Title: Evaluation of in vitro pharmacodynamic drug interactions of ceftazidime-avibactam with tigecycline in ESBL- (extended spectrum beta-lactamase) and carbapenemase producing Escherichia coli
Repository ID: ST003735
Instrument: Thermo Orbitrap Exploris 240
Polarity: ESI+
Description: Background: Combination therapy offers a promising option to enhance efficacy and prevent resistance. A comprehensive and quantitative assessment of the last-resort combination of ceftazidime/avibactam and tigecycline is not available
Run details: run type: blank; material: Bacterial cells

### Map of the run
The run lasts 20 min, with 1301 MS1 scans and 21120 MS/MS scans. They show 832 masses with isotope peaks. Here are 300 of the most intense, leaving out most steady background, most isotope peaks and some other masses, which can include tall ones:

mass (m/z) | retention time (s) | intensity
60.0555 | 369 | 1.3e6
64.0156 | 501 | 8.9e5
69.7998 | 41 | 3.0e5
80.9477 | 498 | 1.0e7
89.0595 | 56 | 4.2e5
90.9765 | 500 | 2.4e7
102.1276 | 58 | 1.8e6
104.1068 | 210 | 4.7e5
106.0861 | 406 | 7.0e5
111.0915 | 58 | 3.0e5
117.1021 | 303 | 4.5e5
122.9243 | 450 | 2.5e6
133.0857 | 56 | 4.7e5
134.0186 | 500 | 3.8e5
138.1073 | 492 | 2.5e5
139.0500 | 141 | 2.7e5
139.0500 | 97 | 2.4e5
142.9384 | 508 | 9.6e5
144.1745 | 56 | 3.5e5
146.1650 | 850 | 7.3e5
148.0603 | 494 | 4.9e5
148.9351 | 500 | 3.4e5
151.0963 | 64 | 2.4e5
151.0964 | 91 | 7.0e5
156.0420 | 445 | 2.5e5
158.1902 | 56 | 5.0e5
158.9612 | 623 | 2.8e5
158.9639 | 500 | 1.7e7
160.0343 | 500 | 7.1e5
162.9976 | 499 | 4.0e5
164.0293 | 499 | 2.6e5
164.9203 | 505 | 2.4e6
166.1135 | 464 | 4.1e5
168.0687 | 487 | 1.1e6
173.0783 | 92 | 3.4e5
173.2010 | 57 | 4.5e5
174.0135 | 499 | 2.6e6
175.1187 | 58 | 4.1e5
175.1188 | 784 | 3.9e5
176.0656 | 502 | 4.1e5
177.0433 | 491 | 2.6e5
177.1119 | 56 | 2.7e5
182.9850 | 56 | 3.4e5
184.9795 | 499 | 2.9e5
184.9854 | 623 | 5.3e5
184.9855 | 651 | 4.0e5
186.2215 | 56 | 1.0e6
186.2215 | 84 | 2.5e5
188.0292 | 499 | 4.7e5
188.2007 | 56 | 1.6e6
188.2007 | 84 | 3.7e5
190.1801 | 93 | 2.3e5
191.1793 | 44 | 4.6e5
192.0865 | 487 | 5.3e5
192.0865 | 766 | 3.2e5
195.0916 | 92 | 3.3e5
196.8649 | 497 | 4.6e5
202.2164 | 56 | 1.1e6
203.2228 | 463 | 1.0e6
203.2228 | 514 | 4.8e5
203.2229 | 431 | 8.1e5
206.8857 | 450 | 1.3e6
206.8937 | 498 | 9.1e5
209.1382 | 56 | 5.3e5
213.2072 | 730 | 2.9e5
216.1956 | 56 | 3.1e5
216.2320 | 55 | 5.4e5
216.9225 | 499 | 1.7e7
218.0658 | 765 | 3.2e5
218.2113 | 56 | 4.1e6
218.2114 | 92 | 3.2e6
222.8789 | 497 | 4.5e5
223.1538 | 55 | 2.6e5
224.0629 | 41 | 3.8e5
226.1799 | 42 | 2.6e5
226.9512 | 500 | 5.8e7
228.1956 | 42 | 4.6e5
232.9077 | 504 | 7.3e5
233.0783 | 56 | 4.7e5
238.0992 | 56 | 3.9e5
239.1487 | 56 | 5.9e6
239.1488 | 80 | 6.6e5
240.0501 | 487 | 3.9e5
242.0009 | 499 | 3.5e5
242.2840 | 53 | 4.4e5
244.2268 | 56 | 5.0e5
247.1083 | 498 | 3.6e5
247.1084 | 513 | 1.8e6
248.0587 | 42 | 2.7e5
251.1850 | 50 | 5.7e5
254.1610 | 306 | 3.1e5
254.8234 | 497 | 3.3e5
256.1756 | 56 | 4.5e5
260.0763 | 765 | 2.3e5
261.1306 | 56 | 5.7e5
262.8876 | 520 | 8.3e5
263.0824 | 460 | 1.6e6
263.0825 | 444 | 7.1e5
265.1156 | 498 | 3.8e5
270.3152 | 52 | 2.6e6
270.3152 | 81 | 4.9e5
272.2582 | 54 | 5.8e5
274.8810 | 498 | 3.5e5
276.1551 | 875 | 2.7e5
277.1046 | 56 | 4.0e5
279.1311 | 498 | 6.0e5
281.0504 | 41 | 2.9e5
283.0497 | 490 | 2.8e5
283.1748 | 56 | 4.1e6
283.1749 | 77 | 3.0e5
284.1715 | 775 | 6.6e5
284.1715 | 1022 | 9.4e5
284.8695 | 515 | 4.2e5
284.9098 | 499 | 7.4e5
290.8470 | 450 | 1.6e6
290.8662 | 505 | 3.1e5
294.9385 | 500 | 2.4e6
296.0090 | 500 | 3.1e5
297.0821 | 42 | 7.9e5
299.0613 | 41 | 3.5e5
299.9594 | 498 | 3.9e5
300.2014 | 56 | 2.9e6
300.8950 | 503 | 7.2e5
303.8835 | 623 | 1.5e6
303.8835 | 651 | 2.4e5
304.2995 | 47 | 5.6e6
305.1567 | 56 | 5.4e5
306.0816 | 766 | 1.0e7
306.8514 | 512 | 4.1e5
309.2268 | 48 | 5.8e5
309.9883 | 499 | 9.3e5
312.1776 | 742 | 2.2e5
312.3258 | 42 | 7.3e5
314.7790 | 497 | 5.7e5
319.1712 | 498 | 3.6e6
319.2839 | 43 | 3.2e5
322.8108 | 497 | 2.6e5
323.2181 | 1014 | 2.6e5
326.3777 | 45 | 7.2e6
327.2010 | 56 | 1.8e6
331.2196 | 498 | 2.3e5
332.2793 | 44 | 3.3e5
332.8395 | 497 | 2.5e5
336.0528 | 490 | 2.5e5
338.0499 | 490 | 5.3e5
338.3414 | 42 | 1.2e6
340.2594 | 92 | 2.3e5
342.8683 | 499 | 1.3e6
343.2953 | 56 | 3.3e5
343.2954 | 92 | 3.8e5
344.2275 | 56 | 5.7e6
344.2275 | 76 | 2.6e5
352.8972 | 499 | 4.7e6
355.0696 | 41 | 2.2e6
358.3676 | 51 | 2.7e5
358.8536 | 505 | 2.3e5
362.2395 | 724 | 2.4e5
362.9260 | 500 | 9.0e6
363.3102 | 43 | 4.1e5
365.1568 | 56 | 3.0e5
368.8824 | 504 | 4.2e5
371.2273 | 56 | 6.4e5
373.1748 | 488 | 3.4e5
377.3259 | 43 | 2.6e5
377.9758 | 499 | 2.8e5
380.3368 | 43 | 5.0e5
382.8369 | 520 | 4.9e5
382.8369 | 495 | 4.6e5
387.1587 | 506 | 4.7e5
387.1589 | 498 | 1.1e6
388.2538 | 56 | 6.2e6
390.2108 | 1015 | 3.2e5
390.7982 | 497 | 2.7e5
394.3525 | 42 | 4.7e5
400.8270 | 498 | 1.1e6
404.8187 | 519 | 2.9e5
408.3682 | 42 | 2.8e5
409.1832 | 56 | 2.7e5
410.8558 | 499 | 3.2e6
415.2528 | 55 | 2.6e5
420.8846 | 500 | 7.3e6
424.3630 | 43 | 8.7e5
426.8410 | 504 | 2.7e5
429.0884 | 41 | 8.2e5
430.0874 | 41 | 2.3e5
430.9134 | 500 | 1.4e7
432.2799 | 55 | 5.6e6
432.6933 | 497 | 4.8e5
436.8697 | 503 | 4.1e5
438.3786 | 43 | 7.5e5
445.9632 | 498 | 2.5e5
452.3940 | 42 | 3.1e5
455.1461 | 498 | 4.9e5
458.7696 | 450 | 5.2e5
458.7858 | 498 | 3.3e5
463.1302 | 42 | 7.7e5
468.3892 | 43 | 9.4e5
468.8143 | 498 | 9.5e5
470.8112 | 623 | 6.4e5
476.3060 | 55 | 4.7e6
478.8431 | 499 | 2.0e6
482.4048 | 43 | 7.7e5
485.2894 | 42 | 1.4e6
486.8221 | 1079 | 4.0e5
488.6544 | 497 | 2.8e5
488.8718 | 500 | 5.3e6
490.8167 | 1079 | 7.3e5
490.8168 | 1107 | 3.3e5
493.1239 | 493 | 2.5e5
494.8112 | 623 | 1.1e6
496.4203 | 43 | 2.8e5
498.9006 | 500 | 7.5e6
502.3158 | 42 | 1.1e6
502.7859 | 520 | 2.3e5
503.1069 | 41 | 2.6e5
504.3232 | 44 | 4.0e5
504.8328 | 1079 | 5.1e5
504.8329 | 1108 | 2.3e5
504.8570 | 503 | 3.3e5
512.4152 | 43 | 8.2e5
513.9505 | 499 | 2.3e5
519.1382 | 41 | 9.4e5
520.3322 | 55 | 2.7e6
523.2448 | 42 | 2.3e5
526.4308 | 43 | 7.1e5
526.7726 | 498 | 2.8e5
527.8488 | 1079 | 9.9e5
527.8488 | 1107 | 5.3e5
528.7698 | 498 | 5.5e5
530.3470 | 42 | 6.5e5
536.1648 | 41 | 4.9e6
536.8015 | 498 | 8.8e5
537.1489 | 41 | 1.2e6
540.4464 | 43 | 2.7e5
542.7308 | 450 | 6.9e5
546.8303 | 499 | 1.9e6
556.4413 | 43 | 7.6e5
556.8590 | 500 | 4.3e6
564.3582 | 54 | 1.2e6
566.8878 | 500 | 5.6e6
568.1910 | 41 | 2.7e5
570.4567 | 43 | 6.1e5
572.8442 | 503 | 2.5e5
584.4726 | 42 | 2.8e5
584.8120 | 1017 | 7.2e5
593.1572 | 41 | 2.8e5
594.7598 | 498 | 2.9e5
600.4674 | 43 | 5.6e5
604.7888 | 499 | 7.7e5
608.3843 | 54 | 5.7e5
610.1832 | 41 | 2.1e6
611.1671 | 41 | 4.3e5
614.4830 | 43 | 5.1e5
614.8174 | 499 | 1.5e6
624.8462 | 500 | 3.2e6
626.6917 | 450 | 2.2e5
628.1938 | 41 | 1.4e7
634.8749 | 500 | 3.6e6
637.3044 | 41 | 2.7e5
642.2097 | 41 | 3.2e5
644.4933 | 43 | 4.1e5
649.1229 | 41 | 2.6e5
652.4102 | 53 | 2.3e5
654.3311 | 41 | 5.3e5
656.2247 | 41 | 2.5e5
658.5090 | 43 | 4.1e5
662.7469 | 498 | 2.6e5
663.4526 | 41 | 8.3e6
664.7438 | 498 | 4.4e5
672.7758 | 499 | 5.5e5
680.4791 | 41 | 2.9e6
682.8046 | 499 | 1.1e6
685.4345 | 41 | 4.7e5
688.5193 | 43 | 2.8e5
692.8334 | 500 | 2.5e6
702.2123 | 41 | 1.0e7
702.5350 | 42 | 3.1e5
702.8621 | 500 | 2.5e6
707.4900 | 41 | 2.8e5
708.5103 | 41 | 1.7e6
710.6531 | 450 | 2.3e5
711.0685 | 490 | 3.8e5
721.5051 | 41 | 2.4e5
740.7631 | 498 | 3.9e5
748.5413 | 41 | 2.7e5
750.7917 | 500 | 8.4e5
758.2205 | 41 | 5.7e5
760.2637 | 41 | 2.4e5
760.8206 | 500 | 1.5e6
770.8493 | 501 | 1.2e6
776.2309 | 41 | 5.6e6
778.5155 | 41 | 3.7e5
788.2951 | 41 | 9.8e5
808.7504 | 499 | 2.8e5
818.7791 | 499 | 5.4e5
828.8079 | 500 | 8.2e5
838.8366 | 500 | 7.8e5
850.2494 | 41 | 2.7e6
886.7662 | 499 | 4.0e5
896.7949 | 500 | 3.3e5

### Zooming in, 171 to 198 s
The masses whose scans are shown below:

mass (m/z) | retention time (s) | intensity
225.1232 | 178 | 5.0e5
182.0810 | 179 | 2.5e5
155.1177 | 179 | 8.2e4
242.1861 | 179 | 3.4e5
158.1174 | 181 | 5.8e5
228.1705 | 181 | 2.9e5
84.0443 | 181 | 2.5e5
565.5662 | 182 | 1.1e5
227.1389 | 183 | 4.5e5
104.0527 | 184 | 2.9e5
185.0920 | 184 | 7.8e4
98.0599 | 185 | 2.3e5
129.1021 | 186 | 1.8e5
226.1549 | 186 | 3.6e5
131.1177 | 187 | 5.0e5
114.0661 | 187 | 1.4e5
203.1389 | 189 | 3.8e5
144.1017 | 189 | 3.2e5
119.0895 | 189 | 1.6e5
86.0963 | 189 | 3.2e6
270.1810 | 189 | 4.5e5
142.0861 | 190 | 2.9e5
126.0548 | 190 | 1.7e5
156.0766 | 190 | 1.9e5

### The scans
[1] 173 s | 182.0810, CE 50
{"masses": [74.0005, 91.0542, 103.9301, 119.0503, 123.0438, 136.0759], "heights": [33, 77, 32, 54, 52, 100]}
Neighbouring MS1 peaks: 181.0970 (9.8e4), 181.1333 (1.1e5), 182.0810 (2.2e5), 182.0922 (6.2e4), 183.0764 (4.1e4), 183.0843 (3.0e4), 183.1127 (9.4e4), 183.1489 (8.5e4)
Likely Tyrosine, NC(Cc1ccc(O)cc1)C(=O)O (C9H11NO3, [M+H]+). Likely class: Carboxylic acids and derivatives.
Fragment ions:
91.0542 = C7H7+ benzyl/tropylium
123.0438 = C7H7O2+
136.0759 = C8H10NO+ tyrosine immonium
Structure candidates for C9H11NO3 [M+H]+, most likely first:
Tyrosine, NC(Cc1ccc(O)cc1)C(=O)O (0.89)
not listed (0.11)

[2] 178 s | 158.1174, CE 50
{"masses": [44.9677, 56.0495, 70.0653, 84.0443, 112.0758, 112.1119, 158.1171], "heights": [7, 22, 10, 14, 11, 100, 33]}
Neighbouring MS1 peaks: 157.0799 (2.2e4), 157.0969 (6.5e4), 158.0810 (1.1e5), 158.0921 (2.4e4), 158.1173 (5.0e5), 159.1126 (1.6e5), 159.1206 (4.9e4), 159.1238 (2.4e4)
Likely formula C8H15NO2 ([M+H]+, ion C8H16NO2+). Likely class: Carboxylic acids and derivatives.
Fragment ions:
56.0495 = C3H6N+
70.0653 = C4H8N+
84.0443 = C4H6NO+
112.0758 = C6H10NO+
112.1119 = C7H14N+
158.1171 = precursor
Structure candidates for C8H15NO2 [M+H]+, most likely first:
2-(ethenylamino)-4-methylpentanoic acid, C=CNC(CC(C)C)C(=O)O (0.15)
2-methyl-4-(2-methylpropyl)-1,3-oxazolidin-5-one, CC(C)CC1NC(C)OC1=O (0.09)
2-(pentylideneamino)propanoic acid, CCCCC=NC(C)C(=O)O (0.06)
C=CNC(C(=O)O)C(C)CC (in silico) (0.05)
not listed (0.65)

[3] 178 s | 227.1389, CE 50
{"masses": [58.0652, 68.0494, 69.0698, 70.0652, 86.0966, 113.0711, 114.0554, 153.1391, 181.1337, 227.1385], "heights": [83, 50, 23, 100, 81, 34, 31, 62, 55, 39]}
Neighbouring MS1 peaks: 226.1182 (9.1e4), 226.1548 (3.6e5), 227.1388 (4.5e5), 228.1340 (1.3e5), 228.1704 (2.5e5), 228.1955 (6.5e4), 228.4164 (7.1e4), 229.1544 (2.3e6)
Likely formula C11H18N2O3 ([M+H]+, ion C11H19N2O3+). Likely class: Carboxylic acids and derivatives.
Fragment ions:
58.0652 = C3H8N+
68.0494 = C4H6N+
69.0698 = C5H9+
70.0652 = C4H8N+
86.0966 = C5H12N+
113.0711 = C5H9N2O+
114.0554 = C5H8NO2+
153.1391 = C9H17N2+
181.1337 = C10H17N2O+
227.1385 = precursor
Structure candidates for C11H18N2O3 [M+H]+, most likely first:
cyclo(L-Leu-L-4-Hyp), CC(C)CC1NC(=O)C2CC(O)CN2C1=O (0.12)
CC(C)CC1NC(=O)C2C(O)CCN2C1=O (0.10)
CCC(C)C1NC(=O)C2C(O)CCN2C1=O (0.07)
CCC(C)C1NC(=O)C2CCC(O)N2C1=O (0.04)
Staphyloamide A, CCC(C)C1NC(=O)C2(O)CCCN2C1=O (0.04)
not listed (0.63)

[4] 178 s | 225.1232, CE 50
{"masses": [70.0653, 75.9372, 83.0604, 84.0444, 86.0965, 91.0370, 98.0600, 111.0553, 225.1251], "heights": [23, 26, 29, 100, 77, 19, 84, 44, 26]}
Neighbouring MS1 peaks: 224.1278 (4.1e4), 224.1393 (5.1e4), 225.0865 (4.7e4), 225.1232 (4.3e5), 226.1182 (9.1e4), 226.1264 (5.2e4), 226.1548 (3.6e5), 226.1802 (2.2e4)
The ion is C11H17N2O3+.
Fragment ions:
70.0653 = C4H8N+
83.0604 = C4H7N2+
84.0444 = C4H6NO+
86.0965 = C5H12N+
98.0600 = C5H8NO+
111.0553 = C5H7N2O+
225.1251 = precursor

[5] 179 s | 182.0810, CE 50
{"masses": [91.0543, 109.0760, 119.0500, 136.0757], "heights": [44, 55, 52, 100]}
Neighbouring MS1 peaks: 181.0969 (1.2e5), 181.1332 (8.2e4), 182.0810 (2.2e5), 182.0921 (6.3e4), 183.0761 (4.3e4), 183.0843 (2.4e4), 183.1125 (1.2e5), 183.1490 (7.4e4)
Likely formula C9H11NO3 ([M+H]+, ion C9H12NO3+).
Fragment ions:
91.0543 = C7H7+
119.0500 = C8H7O+
136.0757 = C8H10NO+
Structure candidates for C9H11NO3 [M+H]+, most likely first:
3-Hydroxyphenylalanine, NC(Cc1cccc(O)c1)C(=O)O (0.26)
o-Tyrosine, NC(Cc1ccccc1O)C(=O)O (0.04)
Tyrosine, NC(Cc1ccc(O)cc1)C(=O)O (0.03)
not listed (0.67)

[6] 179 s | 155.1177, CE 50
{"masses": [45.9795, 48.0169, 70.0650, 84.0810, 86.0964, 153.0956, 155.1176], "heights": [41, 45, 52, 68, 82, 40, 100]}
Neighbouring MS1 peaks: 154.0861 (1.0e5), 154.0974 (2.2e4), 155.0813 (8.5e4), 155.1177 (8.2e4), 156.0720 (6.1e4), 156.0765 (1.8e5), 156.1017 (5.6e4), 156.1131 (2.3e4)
The ion is C8H15N2O+.
Fragment ions:
70.0650 = C4H8N+
84.0810 = C5H10N+
86.0964 = C5H12N+
155.1176 = precursor
Structure candidates, most likely first:
C[N+]12CCCC1C(=O)NCC2 as [M]+ (0.10)
4-piperidin-1-yl-4,5-dihydro-1,3-oxazole, C1=NC(N2CCCCC2)CO1 as [M+H]+ (0.03)
not listed (0.87)

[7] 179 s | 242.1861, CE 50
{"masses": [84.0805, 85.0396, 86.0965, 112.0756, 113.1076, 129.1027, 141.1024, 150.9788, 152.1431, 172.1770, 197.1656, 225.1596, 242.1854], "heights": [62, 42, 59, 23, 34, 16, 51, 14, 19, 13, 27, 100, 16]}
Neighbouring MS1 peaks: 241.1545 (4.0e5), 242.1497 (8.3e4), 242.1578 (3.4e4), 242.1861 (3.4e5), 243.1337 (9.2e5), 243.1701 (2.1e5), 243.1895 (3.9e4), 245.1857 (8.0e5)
The ion is C12H24N3O2+.
Fragment ions:
84.0805 = C5H10N+
85.0396 = C3H5N2O+
86.0965 = C5H12N+
112.0756 = C6H10NO+
113.1076 = C6H13N2+
129.1027 = C6H13N2O+
141.1024 = C7H13N2O+
152.1431 = C10H18N+
197.1656 = C11H21N2O+
225.1596 = C12H21N2O2+
242.1854 = precursor

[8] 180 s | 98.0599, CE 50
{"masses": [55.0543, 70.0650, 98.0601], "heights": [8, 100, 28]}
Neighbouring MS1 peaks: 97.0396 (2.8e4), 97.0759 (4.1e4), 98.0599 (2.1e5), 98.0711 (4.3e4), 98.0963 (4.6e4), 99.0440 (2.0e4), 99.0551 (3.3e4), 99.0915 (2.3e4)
The ion is C5H8NO+.
Fragment ions:
55.0543 = C4H7+
70.0650 = C4H8N+
98.0601 = precursor
Structure candidates for C5H9NO2 [M+H-H2O]+, most likely first:
Proline, O=C(O)C1CCCN1 (0.14)
not listed (0.86)

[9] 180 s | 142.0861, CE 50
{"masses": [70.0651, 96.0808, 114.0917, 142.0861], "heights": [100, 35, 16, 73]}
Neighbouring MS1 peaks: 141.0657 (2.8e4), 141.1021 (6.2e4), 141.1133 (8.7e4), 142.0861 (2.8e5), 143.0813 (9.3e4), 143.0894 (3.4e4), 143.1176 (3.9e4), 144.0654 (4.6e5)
The ion is C7H12NO2+.
Fragment ions:
70.0651 = C4H8N+
96.0808 = C6H10N+
114.0917 = C6H12NO+
142.0861 = precursor
Structure candidates for C7H11NO2 [M+H]+, most likely first:
CC1OC(=O)C2CCCN12 (0.14)
not listed (0.86)

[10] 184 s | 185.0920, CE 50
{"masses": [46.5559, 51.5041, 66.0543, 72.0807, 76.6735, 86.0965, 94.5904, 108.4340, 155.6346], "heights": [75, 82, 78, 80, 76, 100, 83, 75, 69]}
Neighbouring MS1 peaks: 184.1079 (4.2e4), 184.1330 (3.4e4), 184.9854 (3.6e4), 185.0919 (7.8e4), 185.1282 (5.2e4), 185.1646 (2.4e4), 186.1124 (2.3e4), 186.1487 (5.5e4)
Likely formula C8H12N2O3 ([M+H]+, ion C8H13N2O3+). Much of the strong signal is not assigned to this ion. The spectrum may be mixed.

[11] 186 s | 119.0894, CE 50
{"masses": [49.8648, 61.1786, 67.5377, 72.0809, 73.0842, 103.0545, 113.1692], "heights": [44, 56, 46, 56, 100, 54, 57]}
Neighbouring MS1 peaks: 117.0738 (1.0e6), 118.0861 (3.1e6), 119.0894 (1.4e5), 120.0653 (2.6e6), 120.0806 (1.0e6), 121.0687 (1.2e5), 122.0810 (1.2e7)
The ion is C5H12NO2+. What was isolated is the M+1 isotope of that ion.

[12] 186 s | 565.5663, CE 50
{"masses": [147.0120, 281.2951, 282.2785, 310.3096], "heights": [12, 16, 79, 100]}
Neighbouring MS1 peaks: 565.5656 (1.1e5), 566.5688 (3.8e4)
Tentatively N-[2-(hexadecanoylamino)ethyl]octadecanamide, CCCCCCCCCCCCCCCCCC(=O)NCCNC(=O)CCCCCCCCCCCCCCC or a related isomer (C36H72N2O2, [M+H]+).
Fragment ions:
281.2951 = C18H37N2+
282.2785 = C18H36NO+
310.3096 = C20H40NO+
Structure candidates for C36H72N2O2 [M+H]+, most likely first:
N-[2-(hexadecanoylamino)ethyl]octadecanamide, CCCCCCCCCCCCCCCCCC(=O)NCCNC(=O)CCCCCCCCCCCCCCC (0.37)
not listed (0.63)

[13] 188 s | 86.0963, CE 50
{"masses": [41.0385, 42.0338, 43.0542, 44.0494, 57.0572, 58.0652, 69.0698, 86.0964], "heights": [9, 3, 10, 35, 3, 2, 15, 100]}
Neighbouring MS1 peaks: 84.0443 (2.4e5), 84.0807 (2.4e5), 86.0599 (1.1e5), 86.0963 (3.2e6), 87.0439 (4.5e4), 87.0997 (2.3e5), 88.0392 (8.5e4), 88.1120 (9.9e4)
The ion is C5H12N+.
Fragment ions:
41.0385 = C3H5+
42.0338 = C2H4N+
43.0542 = C3H7+
44.0494 = C2H6N+
58.0652 = C3H8N+
69.0698 = C5H9+
86.0964 = precursor

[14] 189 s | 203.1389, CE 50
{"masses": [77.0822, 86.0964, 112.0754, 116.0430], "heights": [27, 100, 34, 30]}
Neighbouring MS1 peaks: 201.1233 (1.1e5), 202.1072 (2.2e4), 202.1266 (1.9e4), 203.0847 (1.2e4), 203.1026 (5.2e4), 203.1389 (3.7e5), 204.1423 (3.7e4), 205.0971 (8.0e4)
The ion is C9H19N2O3+. Likely class: Carboxylic acids and derivatives.
Fragment ions:
86.0964 = C5H12N+
112.0754 = C6H10NO+

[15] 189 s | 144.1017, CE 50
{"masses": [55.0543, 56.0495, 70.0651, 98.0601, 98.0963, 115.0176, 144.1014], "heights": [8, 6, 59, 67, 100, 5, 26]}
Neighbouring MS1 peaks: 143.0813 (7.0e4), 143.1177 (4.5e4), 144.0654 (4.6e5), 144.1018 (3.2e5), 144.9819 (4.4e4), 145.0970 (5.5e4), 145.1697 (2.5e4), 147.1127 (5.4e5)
The ion is C7H14NO2+.
Fragment ions:
55.0543 = C4H7+
56.0495 = C3H6N+
70.0651 = C4H8N+
98.0601 = C5H8NO+
98.0963 = C6H12N+
144.1014 = precursor

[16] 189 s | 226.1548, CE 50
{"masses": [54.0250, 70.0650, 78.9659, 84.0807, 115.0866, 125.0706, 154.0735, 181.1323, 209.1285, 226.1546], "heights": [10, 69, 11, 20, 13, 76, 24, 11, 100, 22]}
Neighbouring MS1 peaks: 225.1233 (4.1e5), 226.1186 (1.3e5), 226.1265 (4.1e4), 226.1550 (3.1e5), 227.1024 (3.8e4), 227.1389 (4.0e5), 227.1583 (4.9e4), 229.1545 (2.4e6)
The ion is C11H20N3O2+. Likely class: Carboxylic acids and derivatives.
Fragment ions:
70.0650 = C4H8N+
84.0807 = C5H10N+
115.0866 = C5H11N2O+
125.0706 = C6H9N2O+
154.0735 = C7H10N2O2+•
209.1285 = C11H17N2O2+
226.1546 = precursor

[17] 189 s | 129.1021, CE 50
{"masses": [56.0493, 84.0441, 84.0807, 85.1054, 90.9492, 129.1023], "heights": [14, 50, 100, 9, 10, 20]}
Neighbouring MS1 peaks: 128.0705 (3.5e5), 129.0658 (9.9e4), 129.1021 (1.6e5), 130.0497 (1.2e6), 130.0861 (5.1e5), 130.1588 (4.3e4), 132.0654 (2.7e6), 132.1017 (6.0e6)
Likely formula C6H12N2O ([M+H]+, ion C6H13N2O+). Likely class: Carboxylic acids and derivatives.
Fragment ions:
56.0493 = C3H6N+
84.0441 = C4H6NO+
84.0807 = C5H10N+
129.1023 = precursor
Structure candidates for C6H12N2O [M+H]+, most likely first:
NC1CCCCNC1=O (0.09)
4-(dimethylamino)but-2-enamide, CN(C)CC=CC(N)=O (0.03)
not listed (0.88)

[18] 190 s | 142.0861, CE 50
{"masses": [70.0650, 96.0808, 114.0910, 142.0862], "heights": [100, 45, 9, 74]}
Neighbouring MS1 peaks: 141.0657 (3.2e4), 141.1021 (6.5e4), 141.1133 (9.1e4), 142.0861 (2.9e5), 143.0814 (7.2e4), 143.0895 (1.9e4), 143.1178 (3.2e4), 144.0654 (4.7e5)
The ion is C7H12NO2+.
Fragment ions:
70.0650 = C4H8N+
96.0808 = C6H10N+
114.0910 = C6H12NO+
142.0862 = precursor

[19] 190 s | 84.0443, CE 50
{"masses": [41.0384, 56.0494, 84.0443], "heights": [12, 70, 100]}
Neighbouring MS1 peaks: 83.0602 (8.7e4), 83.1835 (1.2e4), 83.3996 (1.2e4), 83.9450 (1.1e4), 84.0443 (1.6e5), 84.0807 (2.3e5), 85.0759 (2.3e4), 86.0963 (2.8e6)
The ion is C4H6NO+.
Fragment ions:
41.0384 = C3H5+
56.0494 = C3H6N+
84.0443 = precursor

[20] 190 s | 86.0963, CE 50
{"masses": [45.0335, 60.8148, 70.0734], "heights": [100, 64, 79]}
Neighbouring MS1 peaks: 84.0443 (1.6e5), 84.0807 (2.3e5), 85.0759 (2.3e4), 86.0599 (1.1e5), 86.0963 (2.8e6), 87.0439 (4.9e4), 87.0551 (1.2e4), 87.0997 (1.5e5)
The ion is C5H12N+. This ion alone may not settle the call. Much of the strong signal is not assigned to this ion.

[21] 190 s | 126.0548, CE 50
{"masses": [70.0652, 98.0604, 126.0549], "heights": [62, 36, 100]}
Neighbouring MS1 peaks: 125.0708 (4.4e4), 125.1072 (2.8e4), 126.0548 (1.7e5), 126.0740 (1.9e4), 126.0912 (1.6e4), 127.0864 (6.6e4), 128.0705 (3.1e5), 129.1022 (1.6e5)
The ion is C6H8NO2+.
Fragment ions:
70.0652 = C4H8N+
98.0604 = C5H8NO+
126.0549 = precursor

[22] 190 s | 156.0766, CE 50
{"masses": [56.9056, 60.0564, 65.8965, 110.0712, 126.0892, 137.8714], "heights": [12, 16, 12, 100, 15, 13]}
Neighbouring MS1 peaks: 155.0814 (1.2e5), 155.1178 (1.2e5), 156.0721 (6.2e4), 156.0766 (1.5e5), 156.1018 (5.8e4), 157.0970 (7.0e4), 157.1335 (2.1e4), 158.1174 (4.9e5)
Likely formula C6H9N3O2 ([M+H]+, ion C6H10N3O2+).
Fragment ions:
110.0712 = C5H8N3+
Structure candidates for C6H9N3O2 [M+H]+, most likely first:
histidine, NC(Cc1c[nH]cn1)C(=O)O (0.45)
not listed (0.55)

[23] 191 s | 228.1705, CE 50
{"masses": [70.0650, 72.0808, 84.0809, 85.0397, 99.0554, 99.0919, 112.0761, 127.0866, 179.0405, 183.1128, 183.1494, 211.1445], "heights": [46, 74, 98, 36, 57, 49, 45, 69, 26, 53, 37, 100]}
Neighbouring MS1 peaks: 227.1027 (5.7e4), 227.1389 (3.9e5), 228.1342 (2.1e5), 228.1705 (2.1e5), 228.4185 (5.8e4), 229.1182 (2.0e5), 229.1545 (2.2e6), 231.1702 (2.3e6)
The ion is C11H22N3O2+.
Fragment ions:
70.0650 = C4H8N+
72.0808 = C4H10N+
84.0809 = C5H10N+
85.0397 = C3H5N2O+
99.0554 = C4H7N2O+
99.0919 = C5H11N2+
112.0761 = C6H10NO+
127.0866 = C6H11N2O+
183.1128 = C9H15N2O2+
183.1494 = C10H19N2O+
211.1445 = C11H19N2O2+

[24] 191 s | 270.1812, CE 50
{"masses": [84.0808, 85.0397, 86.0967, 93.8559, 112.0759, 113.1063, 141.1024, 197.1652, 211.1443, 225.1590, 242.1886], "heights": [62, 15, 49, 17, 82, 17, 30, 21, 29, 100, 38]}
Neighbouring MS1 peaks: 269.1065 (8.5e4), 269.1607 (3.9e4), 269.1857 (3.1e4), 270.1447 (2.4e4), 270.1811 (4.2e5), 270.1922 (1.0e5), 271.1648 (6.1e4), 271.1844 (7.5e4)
The ion is C13H24N3O3+.
Fragment ions:
84.0808 = C5H10N+
85.0397 = C3H5N2O+
86.0967 = C5H12N+
112.0759 = C6H10NO+
113.1063 = C6H13N2+
141.1024 = C7H13N2O+
197.1652 = C11H21N2O+
211.1443 = C11H19N2O2+
225.1590 = C12H21N2O2+

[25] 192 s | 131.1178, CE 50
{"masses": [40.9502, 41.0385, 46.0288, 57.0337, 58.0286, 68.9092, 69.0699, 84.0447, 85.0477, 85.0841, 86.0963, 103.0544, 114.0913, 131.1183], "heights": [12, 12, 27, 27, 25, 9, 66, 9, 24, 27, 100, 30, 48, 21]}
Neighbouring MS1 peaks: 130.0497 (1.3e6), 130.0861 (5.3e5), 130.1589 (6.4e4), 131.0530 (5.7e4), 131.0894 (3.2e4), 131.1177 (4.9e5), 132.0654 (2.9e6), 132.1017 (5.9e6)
Likely formula C6H14N2O ([M+H]+, ion C6H15N2O+). Likely class: Carboxylic acids and derivatives.
Fragment ions:
41.0385 = C3H5+
46.0288 = CH4NO+
57.0337 = C3H5O+
58.0286 = C2H4NO+
69.0699 = C5H9+
86.0963 = C5H12N+
114.0913 = C6H12NO+
131.1183 = precursor
Structure candidates for C6H14N2O [M+H]+, most likely first:
N-(5-aminopentyl)formamide, NCCCCCNC=O (0.45)
not listed (0.55)

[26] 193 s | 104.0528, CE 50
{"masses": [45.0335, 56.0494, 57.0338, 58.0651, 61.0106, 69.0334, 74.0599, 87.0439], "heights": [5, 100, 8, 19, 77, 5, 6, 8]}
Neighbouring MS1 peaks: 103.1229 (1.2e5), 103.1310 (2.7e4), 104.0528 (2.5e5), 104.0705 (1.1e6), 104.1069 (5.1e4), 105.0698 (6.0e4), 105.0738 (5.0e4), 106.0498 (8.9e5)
Likely formula C4H9NS ([M+H]+, ion C4H10NS+).
Fragment ions:
56.0494 = C3H6N+
58.0651 = C3H8N+
61.0106 = C2H5S+
Structure candidates for C4H9NS [M+H]+, most likely first:
CSCCC=N (in silico) (0.17)
1-(methylsulfanylmethyl)aziridine, CSCN1CC1 (0.10)
N-(methylsulfanylmethyl)ethenamine, C=CNCSC (0.05)
not listed (0.68)

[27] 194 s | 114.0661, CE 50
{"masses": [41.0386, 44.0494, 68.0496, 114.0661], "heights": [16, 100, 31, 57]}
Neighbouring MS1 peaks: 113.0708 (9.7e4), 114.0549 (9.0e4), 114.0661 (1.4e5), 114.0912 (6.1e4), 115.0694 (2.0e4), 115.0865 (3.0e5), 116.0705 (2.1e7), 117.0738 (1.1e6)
Likely formula C4H7N3O ([M+H]+, ion C4H8N3O+).
Fragment ions:
41.0386 = C3H5+
44.0494 = C2H6N+
114.0661 = precursor
Structure candidates for C4H7N3O [M+H]+, most likely first:
Creatinine, CN1CC(=O)NC1=N (0.12)
not listed (0.88)

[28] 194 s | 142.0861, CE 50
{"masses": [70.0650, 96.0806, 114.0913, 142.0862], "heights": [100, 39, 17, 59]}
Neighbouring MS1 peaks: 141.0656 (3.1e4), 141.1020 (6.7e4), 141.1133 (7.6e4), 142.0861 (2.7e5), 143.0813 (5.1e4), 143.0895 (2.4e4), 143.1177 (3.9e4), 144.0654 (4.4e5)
The ion is C7H12NO2+.
Fragment ions:
70.0650 = C4H8N+
96.0806 = C6H10N+
114.0913 = C6H12NO+
142.0862 = precursor
Structure candidates for C7H11NO2 [M+H]+, most likely first:
CC1OC(=O)C2CCCN12 (0.14)
not listed (0.86)

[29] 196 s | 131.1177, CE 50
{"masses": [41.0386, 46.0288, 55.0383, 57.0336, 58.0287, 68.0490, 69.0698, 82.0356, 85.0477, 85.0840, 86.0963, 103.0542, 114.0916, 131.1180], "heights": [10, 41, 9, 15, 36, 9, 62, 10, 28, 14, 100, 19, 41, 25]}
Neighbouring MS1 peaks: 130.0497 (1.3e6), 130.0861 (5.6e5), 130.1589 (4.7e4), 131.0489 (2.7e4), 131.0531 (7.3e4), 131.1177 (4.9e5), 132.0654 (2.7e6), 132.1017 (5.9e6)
Likely formula C6H14N2O ([M+H]+, ion C6H15N2O+). Likely class: Carboxylic acids and derivatives.
Fragment ions:
41.0386 = C3H5+
46.0288 = CH4NO+
57.0336 = C3H5O+
58.0287 = C2H4NO+
68.0490 = C4H6N+
69.0698 = C5H9+
86.0963 = C5H12N+
114.0916 = C6H12NO+
131.1180 = precursor
Structure candidates for C6H14N2O [M+H]+, most likely first:
N-(5-aminopentyl)formamide, NCCCCCNC=O (0.45)
not listed (0.55)

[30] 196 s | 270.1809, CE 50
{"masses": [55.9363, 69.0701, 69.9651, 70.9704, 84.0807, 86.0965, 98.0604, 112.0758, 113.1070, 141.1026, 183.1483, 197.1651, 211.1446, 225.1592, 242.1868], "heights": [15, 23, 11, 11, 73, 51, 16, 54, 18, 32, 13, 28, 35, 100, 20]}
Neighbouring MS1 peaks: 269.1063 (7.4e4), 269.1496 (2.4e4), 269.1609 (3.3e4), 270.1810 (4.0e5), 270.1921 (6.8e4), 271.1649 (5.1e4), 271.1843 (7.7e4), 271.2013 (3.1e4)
The ion is C13H24N3O3+. Likely class: Carboxylic acids and derivatives.
Fragment ions:
69.0701 = C5H9+
84.0807 = C5H10N+
86.0965 = C5H12N+
98.0604 = C5H8NO+
112.0758 = C6H10NO+
113.1070 = C6H13N2+
141.1026 = C7H13N2O+
183.1483 = C10H19N2O+
197.1651 = C11H21N2O+
211.1446 = C11H19N2O2+
225.1592 = C12H21N2O2+
242.1868 = C12H24N3O2+

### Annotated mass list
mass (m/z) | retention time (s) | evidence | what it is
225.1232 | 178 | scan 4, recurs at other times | C11H17N2O3+ (perhaps background, or a peak's tail)
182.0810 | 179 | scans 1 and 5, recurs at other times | likely Tyrosine, C9H11NO3 [M+H]+ (perhaps background, or a peak's tail)
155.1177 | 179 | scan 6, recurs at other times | C8H15N2O+ (perhaps background, or a peak's tail)
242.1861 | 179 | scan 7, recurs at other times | C12H24N3O2+ (perhaps background, or a peak's tail)
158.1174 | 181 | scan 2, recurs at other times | probably C8H15NO2 [M+H]+ (perhaps background, or a peak's tail)
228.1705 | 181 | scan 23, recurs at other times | C11H22N3O2+ (perhaps background, or a peak's tail)
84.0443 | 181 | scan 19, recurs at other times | C4H6NO+ (perhaps background, or a peak's tail)
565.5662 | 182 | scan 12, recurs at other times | tentatively N-[2-(hexadecanoylamino)ethyl]octadecanamide or an isomer, C36H72N2O2 [M+H]+, usually a lab contaminant (perhaps background, or a peak's tail)
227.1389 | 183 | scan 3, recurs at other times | probably C11H18N2O3 [M+H]+ (perhaps background, or a peak's tail)
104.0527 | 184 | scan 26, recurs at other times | probably C4H9NS [M+H]+ (perhaps background, or a peak's tail)
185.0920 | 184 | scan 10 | probably C8H12N2O3 [M+H]+ (the spectrum may be mixed)
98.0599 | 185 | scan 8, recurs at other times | C5H8NO+ (perhaps background, or a peak's tail)
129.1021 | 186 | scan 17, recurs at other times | probably C6H12N2O [M+H]+ (perhaps background, or a peak's tail)
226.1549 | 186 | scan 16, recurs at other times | C11H20N3O2+ (perhaps background, or a peak's tail)
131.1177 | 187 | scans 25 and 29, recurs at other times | probably C6H14N2O [M+H]+ (perhaps background, or a peak's tail)
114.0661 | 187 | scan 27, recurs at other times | probably C4H7N3O [M+H]+ (perhaps background, or a peak's tail)
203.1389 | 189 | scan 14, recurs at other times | C9H19N2O3+ (perhaps background, or a peak's tail)
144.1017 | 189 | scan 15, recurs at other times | C7H14NO2+ (perhaps background, or a peak's tail)
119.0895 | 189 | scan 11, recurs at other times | perhaps an isotope peak of C5H12NO2+ (perhaps background, or a peak's tail)
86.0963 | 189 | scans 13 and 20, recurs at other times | C5H12N+ (perhaps background, or a peak's tail)
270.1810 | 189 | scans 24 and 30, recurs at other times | C13H24N3O3+ (perhaps background, or a peak's tail)
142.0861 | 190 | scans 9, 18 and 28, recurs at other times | C7H12NO2+ (perhaps background, or a peak's tail)
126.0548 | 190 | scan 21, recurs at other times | C6H8NO2+ (perhaps background, or a peak's tail)
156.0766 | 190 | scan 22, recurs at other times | probably C6H9N3O2 [M+H]+ (perhaps background, or a peak's tail)